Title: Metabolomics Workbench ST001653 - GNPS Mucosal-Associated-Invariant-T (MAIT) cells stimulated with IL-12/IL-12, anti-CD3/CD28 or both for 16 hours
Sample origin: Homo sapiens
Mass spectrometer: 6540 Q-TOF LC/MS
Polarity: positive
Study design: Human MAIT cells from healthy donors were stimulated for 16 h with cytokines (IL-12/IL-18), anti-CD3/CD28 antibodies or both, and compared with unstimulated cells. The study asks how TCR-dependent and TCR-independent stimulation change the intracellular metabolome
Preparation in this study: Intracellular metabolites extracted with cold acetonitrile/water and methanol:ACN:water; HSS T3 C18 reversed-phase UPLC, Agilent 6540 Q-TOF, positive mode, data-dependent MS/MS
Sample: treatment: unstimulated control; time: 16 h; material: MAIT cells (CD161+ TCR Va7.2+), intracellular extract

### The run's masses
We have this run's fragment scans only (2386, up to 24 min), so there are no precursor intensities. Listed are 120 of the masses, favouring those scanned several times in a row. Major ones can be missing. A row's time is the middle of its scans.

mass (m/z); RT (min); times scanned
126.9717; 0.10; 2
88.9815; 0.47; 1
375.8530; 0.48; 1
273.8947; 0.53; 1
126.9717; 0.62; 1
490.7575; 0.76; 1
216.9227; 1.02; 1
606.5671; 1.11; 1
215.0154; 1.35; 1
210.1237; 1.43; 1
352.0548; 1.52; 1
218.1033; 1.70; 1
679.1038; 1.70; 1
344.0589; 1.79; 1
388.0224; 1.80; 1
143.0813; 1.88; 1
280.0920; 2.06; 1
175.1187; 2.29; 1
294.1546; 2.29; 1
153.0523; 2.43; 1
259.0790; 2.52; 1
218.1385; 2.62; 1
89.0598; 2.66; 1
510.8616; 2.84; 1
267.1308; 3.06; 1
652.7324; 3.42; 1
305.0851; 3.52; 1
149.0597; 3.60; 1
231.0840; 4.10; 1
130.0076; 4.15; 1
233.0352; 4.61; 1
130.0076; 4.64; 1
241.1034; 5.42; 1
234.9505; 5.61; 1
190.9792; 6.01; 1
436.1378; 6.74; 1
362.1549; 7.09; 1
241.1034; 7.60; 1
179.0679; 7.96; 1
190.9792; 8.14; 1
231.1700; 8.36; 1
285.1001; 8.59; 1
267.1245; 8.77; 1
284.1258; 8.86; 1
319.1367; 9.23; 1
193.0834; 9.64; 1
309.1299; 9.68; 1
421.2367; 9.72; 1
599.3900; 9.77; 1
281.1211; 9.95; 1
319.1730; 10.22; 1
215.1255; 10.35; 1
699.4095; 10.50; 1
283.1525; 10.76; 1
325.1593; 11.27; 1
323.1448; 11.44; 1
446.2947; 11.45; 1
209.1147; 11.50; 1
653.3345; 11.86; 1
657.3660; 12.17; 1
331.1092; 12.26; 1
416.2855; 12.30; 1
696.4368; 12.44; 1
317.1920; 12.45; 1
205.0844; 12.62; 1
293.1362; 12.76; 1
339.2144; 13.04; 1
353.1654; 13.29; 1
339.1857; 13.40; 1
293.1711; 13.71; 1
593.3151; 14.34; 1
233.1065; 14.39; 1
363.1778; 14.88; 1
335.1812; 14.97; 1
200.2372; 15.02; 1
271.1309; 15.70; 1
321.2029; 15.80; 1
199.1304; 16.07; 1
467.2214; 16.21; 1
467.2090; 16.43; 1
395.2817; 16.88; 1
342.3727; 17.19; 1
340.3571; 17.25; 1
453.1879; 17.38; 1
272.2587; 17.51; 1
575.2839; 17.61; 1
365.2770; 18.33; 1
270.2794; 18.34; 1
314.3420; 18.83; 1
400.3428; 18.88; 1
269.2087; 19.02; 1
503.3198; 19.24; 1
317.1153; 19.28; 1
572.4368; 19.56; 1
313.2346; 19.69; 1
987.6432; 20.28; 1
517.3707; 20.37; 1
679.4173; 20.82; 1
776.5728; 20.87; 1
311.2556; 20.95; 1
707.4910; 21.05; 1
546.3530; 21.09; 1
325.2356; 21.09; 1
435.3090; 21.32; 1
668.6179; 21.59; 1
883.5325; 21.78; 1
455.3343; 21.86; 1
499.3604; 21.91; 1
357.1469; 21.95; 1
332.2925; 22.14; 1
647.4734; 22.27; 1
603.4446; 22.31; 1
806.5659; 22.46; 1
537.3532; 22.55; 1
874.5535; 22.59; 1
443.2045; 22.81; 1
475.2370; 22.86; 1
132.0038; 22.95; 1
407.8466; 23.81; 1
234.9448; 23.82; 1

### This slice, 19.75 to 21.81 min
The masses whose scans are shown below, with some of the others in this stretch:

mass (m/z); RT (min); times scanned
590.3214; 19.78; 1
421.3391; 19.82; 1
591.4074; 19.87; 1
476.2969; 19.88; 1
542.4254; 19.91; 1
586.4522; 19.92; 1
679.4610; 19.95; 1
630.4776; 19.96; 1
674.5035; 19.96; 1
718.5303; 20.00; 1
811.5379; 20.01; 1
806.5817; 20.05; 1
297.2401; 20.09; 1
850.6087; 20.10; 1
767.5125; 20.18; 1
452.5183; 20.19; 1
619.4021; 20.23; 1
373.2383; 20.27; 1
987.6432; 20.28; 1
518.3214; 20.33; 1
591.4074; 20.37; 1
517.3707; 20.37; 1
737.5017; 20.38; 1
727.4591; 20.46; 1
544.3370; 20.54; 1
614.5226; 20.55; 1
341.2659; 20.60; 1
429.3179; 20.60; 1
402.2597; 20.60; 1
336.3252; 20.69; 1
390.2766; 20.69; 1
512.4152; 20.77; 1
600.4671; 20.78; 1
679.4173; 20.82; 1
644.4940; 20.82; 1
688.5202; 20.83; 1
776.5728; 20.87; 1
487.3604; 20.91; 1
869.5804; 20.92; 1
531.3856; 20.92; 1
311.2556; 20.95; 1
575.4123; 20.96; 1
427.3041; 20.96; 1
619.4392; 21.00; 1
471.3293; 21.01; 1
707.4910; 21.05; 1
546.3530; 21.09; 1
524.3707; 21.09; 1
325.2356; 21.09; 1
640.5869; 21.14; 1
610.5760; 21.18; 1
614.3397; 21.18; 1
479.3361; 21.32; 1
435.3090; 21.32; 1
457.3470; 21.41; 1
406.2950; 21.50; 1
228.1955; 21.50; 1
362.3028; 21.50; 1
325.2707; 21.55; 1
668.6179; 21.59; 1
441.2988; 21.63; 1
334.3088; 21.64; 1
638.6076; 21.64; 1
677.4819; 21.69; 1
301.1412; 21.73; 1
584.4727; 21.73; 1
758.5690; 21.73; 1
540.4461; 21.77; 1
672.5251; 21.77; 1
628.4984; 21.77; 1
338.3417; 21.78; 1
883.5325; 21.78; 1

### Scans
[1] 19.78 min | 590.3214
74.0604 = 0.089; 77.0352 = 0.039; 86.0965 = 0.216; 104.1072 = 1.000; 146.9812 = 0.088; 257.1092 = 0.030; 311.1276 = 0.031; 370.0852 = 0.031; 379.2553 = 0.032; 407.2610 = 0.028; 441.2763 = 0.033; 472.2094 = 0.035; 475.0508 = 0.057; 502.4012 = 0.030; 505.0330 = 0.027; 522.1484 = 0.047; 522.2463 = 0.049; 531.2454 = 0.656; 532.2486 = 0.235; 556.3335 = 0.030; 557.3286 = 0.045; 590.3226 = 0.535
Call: A weak lead: LPC 22:6, C30H50NO7P, [M+Na]+. (p = 0.66).
Peak formulas, by exact mass:
590.3226 C30H50NNaO7P+ precursor
531.2454 C27H41NaO7P+ (loss of C3H9N)
146.9812 C2H5NaO4P+
104.1072 C5H14NO+
86.0965 C5H12N+
74.0604 C3H8NO+

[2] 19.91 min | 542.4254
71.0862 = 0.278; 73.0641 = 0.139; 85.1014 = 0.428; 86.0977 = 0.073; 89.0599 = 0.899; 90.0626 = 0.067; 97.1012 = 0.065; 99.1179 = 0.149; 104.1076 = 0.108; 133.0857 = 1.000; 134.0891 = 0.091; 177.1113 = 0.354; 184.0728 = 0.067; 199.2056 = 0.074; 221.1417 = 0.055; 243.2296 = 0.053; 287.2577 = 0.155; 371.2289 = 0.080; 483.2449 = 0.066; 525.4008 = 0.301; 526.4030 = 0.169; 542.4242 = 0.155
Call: Composition C27H60NO9+; not identified further. (p = 1.00). Class: Organooxygen compounds.
Peak formulas, by exact mass:
542.4242 C27H60NO9+ precursor
525.4008 C27H57O9+ (loss of NH3)
371.2289 C16H35O9+
287.2577 C17H35O3+
199.2056 C13H27O+
177.1113 C8H17O4+
133.0857 C6H13O3+
97.1012 C7H13+
89.0599 C4H9O2+
85.1014 C6H13+
73.0641 C4H9O+
71.0862 C5H11+

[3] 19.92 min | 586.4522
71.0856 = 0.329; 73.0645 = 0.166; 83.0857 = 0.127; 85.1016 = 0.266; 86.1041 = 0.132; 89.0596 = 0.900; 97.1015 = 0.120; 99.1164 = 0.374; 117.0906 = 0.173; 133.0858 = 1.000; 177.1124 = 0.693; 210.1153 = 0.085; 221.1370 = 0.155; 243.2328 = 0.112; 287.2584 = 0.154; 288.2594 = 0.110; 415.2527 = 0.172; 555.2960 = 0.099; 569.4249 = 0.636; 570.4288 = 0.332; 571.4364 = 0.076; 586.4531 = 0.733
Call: C29H64NO10+; most likely C29H60O10 as [M+NH4]+. No structure assigned. (p = 0.92). Class: Organooxygen compounds.
Possible structures for C29H60O10 [M+NH4]+ (probability):
CCCCCCCCCCCOCCOCCOCCOCCOCCOCCOCCOCCOCCO (44%)
something else (56%)
Peak formulas, by exact mass:
586.4531 C29H64NO10+ precursor
569.4249 C29H61O10+ (loss of NH3)
415.2527 C18H39O10+
287.2584 C17H35O3+
243.2328 C15H31O2+
221.1370 C10H21O5+
177.1124 C8H17O4+
133.0858 C6H13O3+
117.0906 C6H13O2+
99.1164 C7H15+
97.1015 C7H13+
89.0596 C4H9O2+
85.1016 C6H13+
83.0857 C6H11+
73.0645 C4H9O+
71.0856 C5H11+

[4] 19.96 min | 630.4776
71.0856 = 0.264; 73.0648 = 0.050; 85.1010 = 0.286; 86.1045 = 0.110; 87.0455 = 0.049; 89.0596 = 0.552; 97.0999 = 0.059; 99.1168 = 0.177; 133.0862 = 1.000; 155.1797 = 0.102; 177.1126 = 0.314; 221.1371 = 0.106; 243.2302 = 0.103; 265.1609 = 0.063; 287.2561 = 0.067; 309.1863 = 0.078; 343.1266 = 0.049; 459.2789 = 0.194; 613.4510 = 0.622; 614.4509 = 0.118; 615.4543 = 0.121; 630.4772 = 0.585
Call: C31H68NO11+; most likely C31H64O11 as [M+NH4]+. No structure assigned. (p = 0.92). Class: Organooxygen compounds.
Possible structures for C31H64O11 [M+NH4]+ (probability):
CCCCCCCCCCCOCCOCCOCCOCCOCCOCCOCCOCCOCCOCCO (48%)
something else (52%)
Peak formulas, by exact mass:
630.4772 C31H68NO11+ precursor
613.4510 C31H65O11+ (loss of NH3)
459.2789 C20H43O11+
309.1863 C21H25O2+
221.1371 C10H21O5+
177.1126 C8H17O4+
155.1797 C11H23+
133.0862 C6H13O3+
99.1168 C7H15+
89.0596 C4H9O2+
85.1010 C6H13+
73.0648 C4H9O+
71.0856 C5H11+

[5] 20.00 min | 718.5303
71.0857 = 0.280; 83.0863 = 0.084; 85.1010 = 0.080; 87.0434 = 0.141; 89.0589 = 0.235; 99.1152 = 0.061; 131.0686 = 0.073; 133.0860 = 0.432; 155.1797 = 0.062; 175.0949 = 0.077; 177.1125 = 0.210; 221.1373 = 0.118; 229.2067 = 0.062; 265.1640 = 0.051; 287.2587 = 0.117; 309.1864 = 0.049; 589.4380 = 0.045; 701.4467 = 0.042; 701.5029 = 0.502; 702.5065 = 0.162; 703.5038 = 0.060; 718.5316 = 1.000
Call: C35H76NO13+; most likely C35H72O13 as [M+NH4]+. No structure assigned. (p = 0.94). Class: Organooxygen compounds.
Possible structures for C35H72O13 [M+NH4]+ (probability):
CCCCCCCCCCCOCCOCCOCCOCCOCCOCCOCCOCCOCCOCCOCCOCCO (43%)
something else (57%)
Peak formulas, by exact mass:
718.5316 C35H76NO13+ precursor
701.5029 C35H73O13+ (loss of NH3)
309.1864 C21H25O2+
287.2587 C17H35O3+
265.1640 C12H25O6+
221.1373 C10H21O5+
177.1125 C8H17O4+
155.1797 C11H23+
133.0860 C6H13O3+
89.0589 C4H9O2+
87.0434 C4H7O2+
85.1010 C6H13+
83.0863 C6H11+
71.0857 C5H11+

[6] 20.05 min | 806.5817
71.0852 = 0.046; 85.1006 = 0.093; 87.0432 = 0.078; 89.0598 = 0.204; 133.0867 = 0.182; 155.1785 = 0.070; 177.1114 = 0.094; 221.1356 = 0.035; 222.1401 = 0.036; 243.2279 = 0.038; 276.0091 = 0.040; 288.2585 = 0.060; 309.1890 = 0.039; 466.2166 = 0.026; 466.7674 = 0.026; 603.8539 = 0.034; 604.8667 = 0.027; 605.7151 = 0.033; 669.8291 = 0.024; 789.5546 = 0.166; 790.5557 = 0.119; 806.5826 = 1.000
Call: Composition C39H84NO15+; not identified further. (p = 0.94). Class: Organooxygen compounds.
Peak formulas, by exact mass:
806.5826 C39H84NO15+ precursor
790.5557 C38H80NO15+ (loss of CH4)
789.5546 C39H81O15+ (loss of NH3)
309.1890 C14H29O7+
222.1401 C17H18+•
177.1114 C8H17O4+
155.1785 C11H23+
133.0867 C6H13O3+
89.0598 C4H9O2+
87.0432 C4H7O2+
85.1006 C6H13+
71.0852 C5H11+

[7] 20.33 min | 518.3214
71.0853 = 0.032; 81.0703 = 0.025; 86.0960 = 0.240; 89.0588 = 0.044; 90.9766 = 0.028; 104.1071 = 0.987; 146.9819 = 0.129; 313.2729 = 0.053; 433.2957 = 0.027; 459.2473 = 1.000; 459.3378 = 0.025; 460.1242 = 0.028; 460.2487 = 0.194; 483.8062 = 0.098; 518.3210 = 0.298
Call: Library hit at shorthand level: LPC 16:0 | C24H50NO7P | [M+Na]+.
Peak formulas, by exact mass:
518.3210 C24H50NNaO7P+ precursor
459.2473 C21H41NaO7P+ (loss of C3H9N)
313.2729 C19H37O3+
146.9819 C2H5NaO4P+
104.1071 C5H14NO+
86.0960 C5H12N+
71.0853 C5H11+

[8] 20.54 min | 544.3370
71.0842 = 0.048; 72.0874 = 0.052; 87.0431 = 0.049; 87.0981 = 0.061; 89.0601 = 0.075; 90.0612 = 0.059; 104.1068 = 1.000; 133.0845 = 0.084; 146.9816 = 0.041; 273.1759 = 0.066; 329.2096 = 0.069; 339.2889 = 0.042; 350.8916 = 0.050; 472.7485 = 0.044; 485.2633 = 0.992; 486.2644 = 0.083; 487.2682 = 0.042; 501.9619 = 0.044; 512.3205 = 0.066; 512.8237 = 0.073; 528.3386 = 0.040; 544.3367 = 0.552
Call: C26H52NNaO7P+; most likely C26H52NO7P as [M+Na]+. No structure assigned. (p = 0.80). Class: Glycerophospholipids.
Peak formulas, by exact mass:
544.3367 C26H52NNaO7P+ precursor
485.2633 C23H43NaO7P+ (loss of C3H9N)
339.2889 C21H39O3+
329.2096 C14H34O6P+
146.9816 C2H5NaO4P+
104.1068 C5H14NO+
87.0431 C4H7O2+

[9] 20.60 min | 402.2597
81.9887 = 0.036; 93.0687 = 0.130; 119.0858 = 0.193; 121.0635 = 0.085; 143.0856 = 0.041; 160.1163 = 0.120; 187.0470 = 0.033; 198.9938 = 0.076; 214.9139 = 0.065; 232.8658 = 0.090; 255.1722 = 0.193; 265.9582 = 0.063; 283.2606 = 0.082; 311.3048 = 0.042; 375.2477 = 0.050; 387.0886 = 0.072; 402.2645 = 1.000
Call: Mass differences fit HCN to 375.2477. Fragments with one fitting formula: 143.0856 C11H11+, 119.0858 C9H11+.

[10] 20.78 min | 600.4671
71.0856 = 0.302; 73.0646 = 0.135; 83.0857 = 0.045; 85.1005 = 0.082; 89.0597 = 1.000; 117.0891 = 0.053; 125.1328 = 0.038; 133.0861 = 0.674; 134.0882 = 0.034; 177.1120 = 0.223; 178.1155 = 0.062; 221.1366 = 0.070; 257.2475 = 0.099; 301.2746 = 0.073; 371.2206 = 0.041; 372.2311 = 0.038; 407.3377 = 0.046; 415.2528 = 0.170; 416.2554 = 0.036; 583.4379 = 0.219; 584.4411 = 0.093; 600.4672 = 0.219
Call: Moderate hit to Polidocanol, CCCCCCCCCCCCOCCOCCOCCOCCOCCOCCOCCOCCOCCO; C30H62O10 as [M+NH4]+. The formula is firmer than the structure. Chain, branch and double-bond positions are not determined. Compound class: Organic oxygen compounds > Organooxygen compounds.
Peak formulas, by exact mass:
600.4672 C30H66NO10+ precursor
415.2528 C18H39O10+
301.2746 C18H37O3+
257.2475 C16H33O2+
177.1120 C8H17O4+
133.0861 C6H13O3+
125.1328 C9H17+
89.0597 C4H9O2+
85.1005 C6H13+
83.0857 C6H11+
73.0646 C4H9O+
71.0856 C5H11+

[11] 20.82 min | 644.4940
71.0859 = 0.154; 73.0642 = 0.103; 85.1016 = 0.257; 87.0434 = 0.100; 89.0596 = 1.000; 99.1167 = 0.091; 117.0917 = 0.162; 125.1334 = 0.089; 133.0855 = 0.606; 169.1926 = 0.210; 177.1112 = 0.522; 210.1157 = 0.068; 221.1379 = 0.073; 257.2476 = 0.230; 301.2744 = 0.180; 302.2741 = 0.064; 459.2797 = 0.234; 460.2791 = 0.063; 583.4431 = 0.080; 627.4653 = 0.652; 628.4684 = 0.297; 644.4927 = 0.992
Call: Level 3: related to the [M+NH4]+ ion of Polidocanol, CCCCCCCCCCCCOCCOCCOCCOCCOCCOCCOCCOCCOCCO, with +C2H4O (+44.0262 Da). Ion C32H70NO11+, neutral C32H66O11. The link is tentative.
Peak formulas, by exact mass:
644.4927 C32H70NO11+ precursor
627.4653 C32H67O11+ (loss of NH3)
583.4431 C30H63O10+ (loss of C2H7NO)
459.2797 C20H43O11+
301.2744 C18H37O3+
257.2476 C16H33O2+
221.1379 C10H21O5+
177.1112 C8H17O4+
133.0855 C6H13O3+
125.1334 C9H17+
117.0917 C6H13O2+
99.1167 C7H15+
89.0596 C4H9O2+
87.0434 C4H7O2+
85.1016 C6H13+
73.0642 C4H9O+
71.0859 C5H11+

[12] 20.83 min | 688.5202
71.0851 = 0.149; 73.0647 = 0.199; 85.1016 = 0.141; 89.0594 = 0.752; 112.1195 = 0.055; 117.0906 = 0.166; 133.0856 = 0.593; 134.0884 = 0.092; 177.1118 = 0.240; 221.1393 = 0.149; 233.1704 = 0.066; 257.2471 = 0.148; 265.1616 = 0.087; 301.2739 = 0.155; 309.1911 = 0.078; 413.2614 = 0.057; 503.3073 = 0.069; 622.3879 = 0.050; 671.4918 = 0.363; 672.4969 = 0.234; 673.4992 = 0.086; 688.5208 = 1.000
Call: C34H74NO12+; most likely C34H70O12 as [M+NH4]+. No structure assigned. (p = 0.84). Class: Organooxygen compounds.
Possible structures for C34H70O12 [M+NH4]+ (probability):
CCCCCCCCCCCCOCCOCCOCCOCCOCCOCCOCCOCCOCCOCCOCCO (48%)
something else (52%)
Peak formulas, by exact mass:
688.5208 C34H74NO12+ precursor
671.4918 C34H71O12+ (loss of NH3)
503.3073 C22H47O12+
309.1911 C14H29O7+
301.2739 C18H37O3+
257.2471 C16H33O2+
221.1393 C10H21O5+
177.1118 C8H17O4+
133.0856 C6H13O3+
117.0906 C6H13O2+
89.0594 C4H9O2+
85.1016 C6H13+
73.0647 C4H9O+
71.0851 C5H11+

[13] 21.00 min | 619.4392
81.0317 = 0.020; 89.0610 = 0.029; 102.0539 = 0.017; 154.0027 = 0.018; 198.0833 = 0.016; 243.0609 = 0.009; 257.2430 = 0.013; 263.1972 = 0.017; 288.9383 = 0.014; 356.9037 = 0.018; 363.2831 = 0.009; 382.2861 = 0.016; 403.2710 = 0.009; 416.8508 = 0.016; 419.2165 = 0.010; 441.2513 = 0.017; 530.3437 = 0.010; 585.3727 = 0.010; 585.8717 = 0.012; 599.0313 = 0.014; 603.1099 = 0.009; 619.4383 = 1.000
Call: Tentative composition C31H64NaO10+. Another ion of the same compound would help confirm this.

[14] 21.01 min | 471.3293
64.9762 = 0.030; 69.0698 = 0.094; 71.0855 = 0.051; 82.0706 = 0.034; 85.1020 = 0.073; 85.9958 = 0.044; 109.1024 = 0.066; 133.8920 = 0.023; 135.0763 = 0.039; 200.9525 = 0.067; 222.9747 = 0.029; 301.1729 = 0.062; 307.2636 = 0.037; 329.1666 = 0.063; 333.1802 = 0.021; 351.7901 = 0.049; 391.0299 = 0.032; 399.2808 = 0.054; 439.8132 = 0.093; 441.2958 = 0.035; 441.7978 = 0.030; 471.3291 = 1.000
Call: Fragments with one fitting formula: 85.1020 C6H13+, 71.0855 C5H11+, 69.0698 C5H9+.

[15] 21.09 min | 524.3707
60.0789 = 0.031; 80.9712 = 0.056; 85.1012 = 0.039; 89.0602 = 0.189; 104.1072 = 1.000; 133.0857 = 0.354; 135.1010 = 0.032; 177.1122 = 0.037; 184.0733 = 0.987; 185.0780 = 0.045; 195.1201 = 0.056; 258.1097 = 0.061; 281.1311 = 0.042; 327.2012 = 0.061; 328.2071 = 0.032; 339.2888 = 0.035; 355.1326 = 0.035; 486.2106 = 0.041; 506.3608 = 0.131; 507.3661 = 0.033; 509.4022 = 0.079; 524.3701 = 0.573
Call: Fragments are those of a lysophosphatidylcholine. Mass fits LPC 18:0, C26H54NO7P, as [M+H]+.
Peak formulas, by exact mass:
524.3701 C26H55NO7P+ precursor
506.3608 C26H53NO6P+ (loss of H2O)
258.1097 C8H21NO6P+
184.0733 C5H15NO4P+
104.1072 C5H14NO+

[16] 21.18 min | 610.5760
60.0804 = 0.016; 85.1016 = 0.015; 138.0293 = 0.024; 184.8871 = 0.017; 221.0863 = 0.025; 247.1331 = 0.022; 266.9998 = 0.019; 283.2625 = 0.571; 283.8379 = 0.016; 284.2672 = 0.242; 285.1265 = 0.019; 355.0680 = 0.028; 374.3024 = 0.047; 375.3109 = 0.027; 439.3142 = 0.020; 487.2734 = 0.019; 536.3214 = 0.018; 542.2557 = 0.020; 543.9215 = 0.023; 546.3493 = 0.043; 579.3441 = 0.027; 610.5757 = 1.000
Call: Composition C38H76NO4+; not identified further. (p = 0.90). Class: Prenol lipids.
Peak formulas, by exact mass:
610.5757 C38H76NO4+ precursor
283.2625 C18H35O2+

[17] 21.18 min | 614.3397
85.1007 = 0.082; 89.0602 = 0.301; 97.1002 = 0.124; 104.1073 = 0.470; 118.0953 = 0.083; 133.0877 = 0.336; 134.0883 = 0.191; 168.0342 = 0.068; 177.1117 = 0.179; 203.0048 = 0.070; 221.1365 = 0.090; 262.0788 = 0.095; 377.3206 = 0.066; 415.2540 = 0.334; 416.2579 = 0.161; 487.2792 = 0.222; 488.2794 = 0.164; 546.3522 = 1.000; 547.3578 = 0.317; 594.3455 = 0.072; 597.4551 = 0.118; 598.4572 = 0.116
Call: Fragments with one fitting formula: 104.1073 C5H14NO+, 97.1002 C7H13+, 89.0602 C4H9O2+, 85.1007 C6H13+.

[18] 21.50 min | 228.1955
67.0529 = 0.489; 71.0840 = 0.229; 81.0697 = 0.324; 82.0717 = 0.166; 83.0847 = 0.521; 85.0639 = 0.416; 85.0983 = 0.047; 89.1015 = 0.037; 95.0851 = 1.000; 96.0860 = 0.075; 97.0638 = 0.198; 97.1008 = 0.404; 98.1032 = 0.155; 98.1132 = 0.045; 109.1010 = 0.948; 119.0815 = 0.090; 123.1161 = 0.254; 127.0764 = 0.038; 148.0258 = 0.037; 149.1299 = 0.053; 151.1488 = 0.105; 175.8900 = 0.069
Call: Composition C13H26NO2+; not identified further. (p = 1.00).
Peak formulas, by exact mass:
151.1488 C11H19+ (loss of C2H7NO2)
123.1161 C9H15+
109.1010 C8H13+
97.1008 C7H13+
97.0638 C6H9O+
95.0851 C7H11+
85.0639 C5H9O+
83.0847 C6H11+
81.0697 C6H9+

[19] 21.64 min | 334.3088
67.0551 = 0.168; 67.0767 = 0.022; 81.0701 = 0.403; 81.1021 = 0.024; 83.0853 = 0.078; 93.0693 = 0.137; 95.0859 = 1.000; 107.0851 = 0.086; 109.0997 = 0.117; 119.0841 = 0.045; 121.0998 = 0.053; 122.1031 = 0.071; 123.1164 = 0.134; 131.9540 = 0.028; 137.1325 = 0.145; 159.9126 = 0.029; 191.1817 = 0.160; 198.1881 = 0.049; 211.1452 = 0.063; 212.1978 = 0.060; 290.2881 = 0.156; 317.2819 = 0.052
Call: Tentative composition C22H40NO+. (p = 0.89).
Peak formulas, by exact mass:
317.2819 C22H37O+ (loss of NH3)
137.1325 C10H17+
123.1164 C9H15+
107.0851 C8H11+
95.0859 C7H11+
93.0693 C7H9+
83.0853 C6H11+
81.0701 C6H9+
67.0551 C5H7+

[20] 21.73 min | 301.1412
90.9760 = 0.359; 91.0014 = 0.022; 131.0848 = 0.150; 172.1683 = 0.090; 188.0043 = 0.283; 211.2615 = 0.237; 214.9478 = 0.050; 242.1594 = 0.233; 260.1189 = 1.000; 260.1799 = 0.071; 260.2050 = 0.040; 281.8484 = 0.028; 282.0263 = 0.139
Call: Tentative composition C16H22NaO4+. This scan alone may not settle the call. Much of the strong signal is not assigned to this ion.

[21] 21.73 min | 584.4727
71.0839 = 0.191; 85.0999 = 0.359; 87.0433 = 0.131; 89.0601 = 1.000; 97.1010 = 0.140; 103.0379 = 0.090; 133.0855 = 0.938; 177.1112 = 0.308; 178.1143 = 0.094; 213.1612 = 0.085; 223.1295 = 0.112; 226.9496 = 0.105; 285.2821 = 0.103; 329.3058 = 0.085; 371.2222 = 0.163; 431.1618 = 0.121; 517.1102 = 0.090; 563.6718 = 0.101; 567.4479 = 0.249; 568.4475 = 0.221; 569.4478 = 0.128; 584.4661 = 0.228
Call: C30H66NO9+; most likely C30H62O9 as [M+NH4]+. No structure assigned. This scan alone may not settle the call. (p = 0.77).
Possible structures for C30H62O9 [M+NH4]+ (probability):
CCCCCCCCCCCCCCOCCOCCOCCOCCOCCOCCOCCOCCO (34%)
CCCCCCCOCCOCCOCCOCCOCCOCCOCCOCCOCCCCCCC (13%)
CCCCCCCCOCCOCCOCCOCCOCCOCCOCCOCCOCCCCCC (3%)
something else (50%)
Peak formulas, by exact mass:
584.4661 C30H66NO9+ precursor
567.4479 C30H63O9+ (loss of NH3)
177.1112 C8H17O4+
133.0855 C6H13O3+
97.1010 C7H13+
89.0601 C4H9O2+
87.0433 C4H7O2+

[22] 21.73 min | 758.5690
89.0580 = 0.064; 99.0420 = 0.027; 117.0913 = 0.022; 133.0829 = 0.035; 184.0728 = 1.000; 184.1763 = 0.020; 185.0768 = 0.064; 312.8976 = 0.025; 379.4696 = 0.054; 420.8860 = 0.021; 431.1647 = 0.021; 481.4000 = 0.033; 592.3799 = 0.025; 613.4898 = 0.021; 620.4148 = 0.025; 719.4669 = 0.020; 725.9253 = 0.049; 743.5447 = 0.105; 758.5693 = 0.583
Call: PC 34:2, C42H80NO8P, [M+H]+; phosphatidylcholine by its class-specific fragments.
Peak formulas, by exact mass:
758.5693 C42H81NO8P+ precursor
743.5447 C41H78NO8P+•
184.0728 C5H15NO4P+

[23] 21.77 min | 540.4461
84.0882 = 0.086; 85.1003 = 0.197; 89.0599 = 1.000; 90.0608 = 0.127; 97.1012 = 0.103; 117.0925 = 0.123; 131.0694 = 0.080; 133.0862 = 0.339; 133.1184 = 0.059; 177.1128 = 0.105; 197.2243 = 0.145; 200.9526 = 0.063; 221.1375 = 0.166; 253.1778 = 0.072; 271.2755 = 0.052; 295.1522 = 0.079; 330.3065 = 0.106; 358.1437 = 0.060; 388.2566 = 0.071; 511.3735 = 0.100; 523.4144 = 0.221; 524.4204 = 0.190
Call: C28H62NO8+; most likely C28H58O8 as [M+NH4]+. No structure assigned. This scan alone may not settle the call. (p = 0.70).
Possible structures for C28H58O8 [M+NH4]+ (probability):
CCCCCCCCCCCCCCOCCOCCOCCOCCOCCOCCOCCO (24%)
something else (76%)
Peak formulas, by exact mass:
131.0694 C6H11O3+
97.1012 C7H13+
85.1003 C6H13+

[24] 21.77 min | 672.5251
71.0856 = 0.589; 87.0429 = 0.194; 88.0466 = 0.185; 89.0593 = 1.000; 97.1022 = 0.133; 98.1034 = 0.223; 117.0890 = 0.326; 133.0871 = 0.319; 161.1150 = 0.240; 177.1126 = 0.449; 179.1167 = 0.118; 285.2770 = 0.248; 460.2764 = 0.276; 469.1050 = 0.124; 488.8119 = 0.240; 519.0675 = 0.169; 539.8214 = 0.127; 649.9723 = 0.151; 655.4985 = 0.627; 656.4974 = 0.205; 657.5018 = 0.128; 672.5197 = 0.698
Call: Mass differences fit NH3 to 655.4985. Fragments with one fitting formula: 89.0593 C4H9O2+, 71.0856 C5H11+.

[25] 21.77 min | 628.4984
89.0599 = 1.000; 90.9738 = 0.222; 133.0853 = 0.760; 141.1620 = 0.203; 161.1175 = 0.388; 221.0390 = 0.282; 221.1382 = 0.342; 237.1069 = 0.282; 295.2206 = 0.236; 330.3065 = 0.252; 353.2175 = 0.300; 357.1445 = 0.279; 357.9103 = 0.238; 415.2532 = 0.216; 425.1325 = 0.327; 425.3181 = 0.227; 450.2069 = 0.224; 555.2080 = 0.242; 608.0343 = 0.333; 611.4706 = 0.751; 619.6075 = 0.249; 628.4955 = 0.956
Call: C32H70NO10+; most likely C32H66O10 as [M+NH4]+. No structure assigned.

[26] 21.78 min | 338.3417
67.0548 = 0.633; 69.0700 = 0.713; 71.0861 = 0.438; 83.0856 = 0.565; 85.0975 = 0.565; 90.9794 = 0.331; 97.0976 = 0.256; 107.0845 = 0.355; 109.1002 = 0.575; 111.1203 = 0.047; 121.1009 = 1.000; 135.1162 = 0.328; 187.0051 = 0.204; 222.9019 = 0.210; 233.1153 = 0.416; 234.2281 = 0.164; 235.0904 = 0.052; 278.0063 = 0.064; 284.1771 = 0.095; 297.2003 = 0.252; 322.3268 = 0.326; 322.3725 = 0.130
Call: Composition C22H44NO+; not identified further. (p = 0.97).
Peak formulas, by exact mass:
135.1162 C10H15+
121.1009 C9H13+
109.1002 C8H13+
107.0845 C8H11+
83.0856 C6H11+
71.0861 C5H11+
69.0700 C5H9+
67.0548 C5H7+

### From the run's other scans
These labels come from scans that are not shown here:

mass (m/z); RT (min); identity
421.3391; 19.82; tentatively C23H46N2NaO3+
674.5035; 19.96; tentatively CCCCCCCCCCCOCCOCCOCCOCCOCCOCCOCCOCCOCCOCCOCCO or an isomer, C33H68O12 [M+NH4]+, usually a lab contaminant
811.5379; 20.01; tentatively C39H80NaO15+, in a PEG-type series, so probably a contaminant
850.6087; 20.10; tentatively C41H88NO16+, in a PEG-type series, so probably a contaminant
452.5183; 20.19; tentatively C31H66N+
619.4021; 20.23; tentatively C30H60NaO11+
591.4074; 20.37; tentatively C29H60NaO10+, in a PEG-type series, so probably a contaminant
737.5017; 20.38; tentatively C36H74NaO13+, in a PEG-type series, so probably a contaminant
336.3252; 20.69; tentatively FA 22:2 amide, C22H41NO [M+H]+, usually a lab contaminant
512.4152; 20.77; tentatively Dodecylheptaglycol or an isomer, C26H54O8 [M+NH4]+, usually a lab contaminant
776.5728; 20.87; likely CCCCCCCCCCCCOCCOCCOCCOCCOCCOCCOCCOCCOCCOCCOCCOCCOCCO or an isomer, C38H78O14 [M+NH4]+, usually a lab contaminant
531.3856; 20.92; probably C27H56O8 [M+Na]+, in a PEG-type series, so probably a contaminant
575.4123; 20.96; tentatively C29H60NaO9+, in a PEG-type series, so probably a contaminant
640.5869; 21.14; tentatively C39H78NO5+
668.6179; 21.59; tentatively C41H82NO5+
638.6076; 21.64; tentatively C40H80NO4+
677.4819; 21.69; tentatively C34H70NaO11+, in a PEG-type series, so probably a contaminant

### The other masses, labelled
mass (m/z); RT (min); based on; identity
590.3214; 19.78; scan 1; tentatively LPC 22:6, C30H50NO7P [M+Na]+
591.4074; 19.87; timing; probably [M+Na]+ of the molecule that gives 586.4522 (C29H60O10), in a PEG-type series, so probably a contaminant
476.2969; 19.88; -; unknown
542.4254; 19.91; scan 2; C27H60NO9+, in a PEG-type series, so probably a contaminant
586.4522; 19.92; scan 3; probably C29H60O10 [M+NH4]+, in a PEG-type series, so probably a contaminant
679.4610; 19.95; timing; probably [M+Na]+ of the molecule that gives 674.5035 (C33H68O12), usually a lab contaminant
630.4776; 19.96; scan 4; probably C31H64O11 [M+NH4]+, in a PEG-type series, so probably a contaminant
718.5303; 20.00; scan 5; probably C35H72O13 [M+NH4]+, in a PEG-type series, so probably a contaminant
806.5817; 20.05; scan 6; C39H84NO15+, in a PEG-type series, so probably a contaminant
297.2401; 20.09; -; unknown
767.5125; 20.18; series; likely a PEG-type polymer or detergent, in a series with steps of C2H4O
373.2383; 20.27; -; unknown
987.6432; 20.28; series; likely a PEG-type polymer or detergent, in a series with steps of C2H4O
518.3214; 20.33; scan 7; putatively LPC 16:0, C24H50NO7P [M+Na]+
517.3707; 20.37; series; likely a PEG-type polymer or detergent, in a series with steps of C2H4O
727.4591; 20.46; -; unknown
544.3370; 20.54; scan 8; probably C26H52NO7P [M+Na]+
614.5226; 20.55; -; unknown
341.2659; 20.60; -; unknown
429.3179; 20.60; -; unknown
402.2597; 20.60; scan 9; unknown
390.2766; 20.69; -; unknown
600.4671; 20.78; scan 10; tentatively Polidocanol or an isomer, C30H62O10 [M+NH4]+, usually a lab contaminant
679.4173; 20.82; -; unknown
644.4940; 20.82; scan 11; probably C32H66O11 [M+NH4]+, in a PEG-type series, so probably a contaminant
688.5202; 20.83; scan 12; probably C34H70O12 [M+NH4]+, in a PEG-type series, so probably a contaminant
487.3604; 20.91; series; likely a PEG-type polymer or detergent, in a series with steps of C2H4O
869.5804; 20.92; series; likely a PEG-type polymer or detergent, in a series with steps of C2H4O
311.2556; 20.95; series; likely a PEG-type polymer or detergent, in a series with steps of C2H4O
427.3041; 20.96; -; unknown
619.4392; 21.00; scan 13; tentatively C31H64NaO10+, in a PEG-type series, so probably a contaminant
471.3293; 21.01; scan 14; unknown
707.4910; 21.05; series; likely a PEG-type polymer or detergent, in a series with steps of C2H4O
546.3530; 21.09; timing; probably [M+Na]+ of the molecule that gives 524.3707 (LPC 18:0)
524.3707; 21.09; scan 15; LPC 18:0, C26H54NO7P [M+H]+
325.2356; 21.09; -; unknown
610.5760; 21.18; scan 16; C38H76NO4+
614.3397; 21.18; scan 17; unknown
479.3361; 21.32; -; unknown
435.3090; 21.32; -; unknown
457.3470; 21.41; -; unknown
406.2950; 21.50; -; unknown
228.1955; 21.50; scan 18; C13H26NO2+
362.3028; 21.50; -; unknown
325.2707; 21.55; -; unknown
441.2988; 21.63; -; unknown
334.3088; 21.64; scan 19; tentatively C22H40NO+
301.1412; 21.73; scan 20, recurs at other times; tentatively C16H22NaO4+ (the spectrum may be mixed) (perhaps background, or a peak's tail)
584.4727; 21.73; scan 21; probably C30H62O9 [M+NH4]+
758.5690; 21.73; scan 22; PC 34:2, C42H80NO8P [M+H]+
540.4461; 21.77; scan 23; probably C28H58O8 [M+NH4]+
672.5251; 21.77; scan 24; unknown
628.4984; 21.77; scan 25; probably C32H66O10 [M+NH4]+
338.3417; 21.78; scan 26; C22H44NO+
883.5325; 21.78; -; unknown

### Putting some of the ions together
- At 19.92 min, 2 masses probably come from one molecule, C29H60O10, in a PEG-type series, so probably a contaminant: 586.4522 [M+NH4]+ and 591.4074 [M+Na]+.
- At 19.96 min, 2 masses probably come from one molecule, tentatively CCCCCCCCCCCOCCOCCOCCOCCOCCOCCOCCOCCOCCOCCOCCO or an isomer (C33H68O12), usually a lab contaminant: 674.5035 [M+NH4]+ and 679.4610 [M+Na]+.
- At 21.09 min, 2 masses probably come from one molecule, LPC 18:0 (C26H54NO7P): 524.3707 [M+H]+ and 546.3530 [M+Na]+.